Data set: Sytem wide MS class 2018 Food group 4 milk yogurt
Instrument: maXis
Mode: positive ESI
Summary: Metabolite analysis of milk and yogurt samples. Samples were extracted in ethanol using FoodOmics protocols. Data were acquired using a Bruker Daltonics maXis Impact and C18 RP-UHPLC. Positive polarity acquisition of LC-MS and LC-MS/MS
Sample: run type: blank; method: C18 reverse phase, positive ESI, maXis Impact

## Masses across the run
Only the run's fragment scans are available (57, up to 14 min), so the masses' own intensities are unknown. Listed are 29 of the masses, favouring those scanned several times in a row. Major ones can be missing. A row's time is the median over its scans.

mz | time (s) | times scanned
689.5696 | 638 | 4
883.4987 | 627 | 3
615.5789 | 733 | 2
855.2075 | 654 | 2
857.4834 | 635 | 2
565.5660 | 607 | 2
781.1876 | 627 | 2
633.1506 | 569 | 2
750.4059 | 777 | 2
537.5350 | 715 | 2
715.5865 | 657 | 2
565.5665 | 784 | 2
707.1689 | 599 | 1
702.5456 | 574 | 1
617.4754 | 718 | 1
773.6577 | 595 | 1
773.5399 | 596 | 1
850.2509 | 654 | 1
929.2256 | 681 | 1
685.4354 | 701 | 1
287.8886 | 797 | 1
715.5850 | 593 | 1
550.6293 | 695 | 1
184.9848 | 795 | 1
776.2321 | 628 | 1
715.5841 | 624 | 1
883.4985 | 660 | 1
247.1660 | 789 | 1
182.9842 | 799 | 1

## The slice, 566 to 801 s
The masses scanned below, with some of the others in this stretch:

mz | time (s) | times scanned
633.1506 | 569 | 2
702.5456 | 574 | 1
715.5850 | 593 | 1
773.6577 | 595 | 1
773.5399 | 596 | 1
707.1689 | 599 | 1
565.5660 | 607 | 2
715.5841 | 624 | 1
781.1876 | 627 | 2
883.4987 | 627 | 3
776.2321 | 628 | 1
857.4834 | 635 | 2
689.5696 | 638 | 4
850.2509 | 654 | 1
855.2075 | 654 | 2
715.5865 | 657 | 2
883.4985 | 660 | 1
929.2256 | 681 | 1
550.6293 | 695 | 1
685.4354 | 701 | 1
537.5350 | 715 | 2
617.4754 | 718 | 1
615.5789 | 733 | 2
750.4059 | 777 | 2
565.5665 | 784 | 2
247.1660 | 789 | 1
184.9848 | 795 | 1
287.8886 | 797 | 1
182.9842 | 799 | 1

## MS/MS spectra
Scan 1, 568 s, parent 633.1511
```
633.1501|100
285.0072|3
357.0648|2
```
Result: Likely siloxane background ion. A better scan would help confirm this. Confidence 0.93.

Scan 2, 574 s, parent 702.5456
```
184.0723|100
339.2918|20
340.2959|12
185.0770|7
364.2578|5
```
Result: Best ion formula, uncertain: C39H77NO7P+. Confidence 0.79.
Peak assignments:
339.2918: C24H37N+•

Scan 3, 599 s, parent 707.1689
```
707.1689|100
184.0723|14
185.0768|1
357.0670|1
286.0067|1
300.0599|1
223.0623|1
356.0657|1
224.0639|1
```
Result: Likely siloxane background ion. A better scan would help confirm this. Confidence 0.93.

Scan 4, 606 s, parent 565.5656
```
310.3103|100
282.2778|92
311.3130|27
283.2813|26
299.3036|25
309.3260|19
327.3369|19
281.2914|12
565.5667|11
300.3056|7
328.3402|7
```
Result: [M+H]+ of C36H72N2O2; a weak lead is N-[2-(hexadecanoylamino)ethyl]octadecanamide, CCCCCCCCCCCCCCCCCC(=O)NCCNC(=O)CCCCCCCCCCCCCCC or something close to it.

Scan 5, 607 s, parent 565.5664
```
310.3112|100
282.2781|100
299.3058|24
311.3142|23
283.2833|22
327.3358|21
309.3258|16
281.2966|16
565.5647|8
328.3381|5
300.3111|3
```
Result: [M+H]+ of C36H72N2O2; a weak lead is N-[2-(hexadecanoylamino)ethyl]octadecanamide, CCCCCCCCCCCCCCCCCC(=O)NCCNC(=O)CCCCCCCCCCCCCCC or something close to it. Confidence 0.52.
Peak assignments:
565.5647: C36H73N2O2+ precursor
327.3358: C20H43N2O+
310.3112: C20H40NO+
309.3258: C20H41N2+
299.3058: C18H39N2O+
282.2781: C18H36NO+
Ranked candidates for C36H72N2O2 [M+H]+:
N-[2-(hexadecanoylamino)ethyl]octadecanamide, CCCCCCCCCCCCCCCCCC(=O)NCCNC(=O)CCCCCCCCCCCCCCC: 0.43
something else: 0.57

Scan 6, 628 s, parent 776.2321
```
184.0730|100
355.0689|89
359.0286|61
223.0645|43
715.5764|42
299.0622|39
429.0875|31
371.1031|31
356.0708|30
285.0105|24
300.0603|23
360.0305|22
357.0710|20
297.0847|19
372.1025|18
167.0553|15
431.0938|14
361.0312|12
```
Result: Likely siloxane background ion. Confidence 0.95.

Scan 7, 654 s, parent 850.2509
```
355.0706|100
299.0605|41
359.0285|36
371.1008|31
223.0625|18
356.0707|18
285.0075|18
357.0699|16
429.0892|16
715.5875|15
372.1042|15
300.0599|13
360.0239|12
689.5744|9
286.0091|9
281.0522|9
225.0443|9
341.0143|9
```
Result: Likely siloxane background ion. Confidence 0.95.

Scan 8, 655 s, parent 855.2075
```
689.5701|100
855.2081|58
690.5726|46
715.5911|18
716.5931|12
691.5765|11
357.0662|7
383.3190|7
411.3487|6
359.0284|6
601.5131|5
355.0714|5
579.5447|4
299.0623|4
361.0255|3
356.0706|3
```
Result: Likely siloxane background ion. A better scan would help confirm this. Confidence 0.93.

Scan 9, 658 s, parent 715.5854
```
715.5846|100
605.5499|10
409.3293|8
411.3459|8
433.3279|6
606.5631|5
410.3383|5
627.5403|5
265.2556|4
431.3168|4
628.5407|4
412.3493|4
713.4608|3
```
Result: Ion C43H80NaO6+, likely [M+Na]+ of C43H80O6; structure open. Confidence 0.98. Likely class: Glycerolipids.
Peak assignments:
715.5846: C43H80NaO6+ precursor
433.3279: C25H46NaO4+
409.3293: C23H46NaO4+

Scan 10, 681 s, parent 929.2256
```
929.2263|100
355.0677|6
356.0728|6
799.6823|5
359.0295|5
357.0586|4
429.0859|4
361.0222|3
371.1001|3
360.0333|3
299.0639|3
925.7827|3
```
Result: Likely siloxane background ion. A better scan would help confirm this. Confidence 0.93.

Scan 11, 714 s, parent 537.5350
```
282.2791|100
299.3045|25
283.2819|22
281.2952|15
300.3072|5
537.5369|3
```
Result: [M+H]+ of C34H68N2O2; a weak lead is N-[2-(hexadecanoylamino)ethyl]hexadecanamide, CCCCCCCCCCCCCCCC(=O)NCCNC(=O)CCCCCCCCCCCCCCC or something close to it. Confidence 0.68. Likely class: Fatty Acyls.
Peak assignments:
537.5369: C34H69N2O2+ precursor
299.3045: C18H39N2O+
282.2791: C18H36NO+
281.2952: C18H37N2+

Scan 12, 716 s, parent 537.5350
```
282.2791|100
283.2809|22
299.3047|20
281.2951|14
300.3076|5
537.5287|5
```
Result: [M+H]+ of C34H68N2O2; a weak lead is N-[2-(hexadecanoylamino)ethyl]hexadecanamide, CCCCCCCCCCCCCCCC(=O)NCCNC(=O)CCCCCCCCCCCCCCC or something close to it. Confidence 0.68.
Peak assignments:
299.3047: C18H39N2O+
282.2791: C18H36NO+
281.2951: C18H37N2+

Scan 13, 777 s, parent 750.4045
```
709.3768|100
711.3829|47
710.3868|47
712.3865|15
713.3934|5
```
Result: Formula candidates: C37H61NNaO13+, score 0.34.

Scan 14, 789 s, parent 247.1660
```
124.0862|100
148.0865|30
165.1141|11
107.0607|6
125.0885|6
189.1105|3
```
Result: Best ion formula, uncertain: C12H19N6+. Confidence 0.74.
Peak assignments:
165.1141: C8H13N4+ (loss of C4H6N2)
148.0865: C8H10N3+ (loss of C4H9N3)
124.0862: C6H10N3+ (loss of C6H9N3)
107.0607: C6H7N2+ (loss of C6H12N4)

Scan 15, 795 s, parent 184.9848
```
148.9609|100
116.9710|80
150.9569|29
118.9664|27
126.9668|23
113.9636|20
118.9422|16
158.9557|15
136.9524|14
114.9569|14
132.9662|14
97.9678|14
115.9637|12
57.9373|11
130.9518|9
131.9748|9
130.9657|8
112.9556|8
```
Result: Likely inorganic or metal-containing ion. Confidence 0.80.

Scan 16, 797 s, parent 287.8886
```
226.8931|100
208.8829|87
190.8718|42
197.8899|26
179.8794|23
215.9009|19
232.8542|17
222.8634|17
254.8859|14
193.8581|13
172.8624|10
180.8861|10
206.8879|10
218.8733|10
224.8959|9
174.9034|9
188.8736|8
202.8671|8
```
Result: Likely inorganic or metal-containing ion. Confidence 0.80.

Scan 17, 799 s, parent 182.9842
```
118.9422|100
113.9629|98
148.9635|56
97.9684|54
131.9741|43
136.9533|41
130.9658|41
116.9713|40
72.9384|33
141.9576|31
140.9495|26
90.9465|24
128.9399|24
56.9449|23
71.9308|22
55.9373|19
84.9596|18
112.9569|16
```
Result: Likely inorganic or metal-containing ion. Confidence 0.80.

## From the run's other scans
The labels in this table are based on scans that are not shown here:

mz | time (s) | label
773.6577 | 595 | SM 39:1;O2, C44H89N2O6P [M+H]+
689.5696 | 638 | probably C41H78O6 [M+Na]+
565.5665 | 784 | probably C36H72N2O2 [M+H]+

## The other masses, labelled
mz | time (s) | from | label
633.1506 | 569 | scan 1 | probably a siloxane background ion
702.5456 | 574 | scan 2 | tentatively C39H77NO7P+
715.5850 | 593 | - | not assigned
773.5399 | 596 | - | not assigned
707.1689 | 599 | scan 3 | probably a siloxane background ion
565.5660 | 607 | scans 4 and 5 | tentatively N-[2-(hexadecanoylamino)ethyl]octadecanamide or an isomer, C36H72N2O2 [M+H]+, usually a lab contaminant
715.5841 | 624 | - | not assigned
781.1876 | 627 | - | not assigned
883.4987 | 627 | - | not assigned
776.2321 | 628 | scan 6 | probably a siloxane background ion
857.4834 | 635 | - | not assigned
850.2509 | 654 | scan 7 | probably a siloxane background ion
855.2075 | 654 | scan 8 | probably a siloxane background ion
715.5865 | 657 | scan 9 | probably C43H80O6 [M+Na]+
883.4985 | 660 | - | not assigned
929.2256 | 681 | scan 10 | probably a siloxane background ion
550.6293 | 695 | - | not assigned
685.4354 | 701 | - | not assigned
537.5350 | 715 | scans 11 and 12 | tentatively N-[2-(hexadecanoylamino)ethyl]hexadecanamide or an isomer, C34H68N2O2 [M+H]+, usually a lab contaminant
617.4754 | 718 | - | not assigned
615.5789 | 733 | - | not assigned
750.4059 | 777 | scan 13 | not assigned
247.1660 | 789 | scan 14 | tentatively C12H19N6+
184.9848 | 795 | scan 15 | probably an inorganic or metal-containing ion
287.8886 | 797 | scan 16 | probably an inorganic or metal-containing ion
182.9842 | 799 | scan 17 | probably an inorganic or metal-containing ion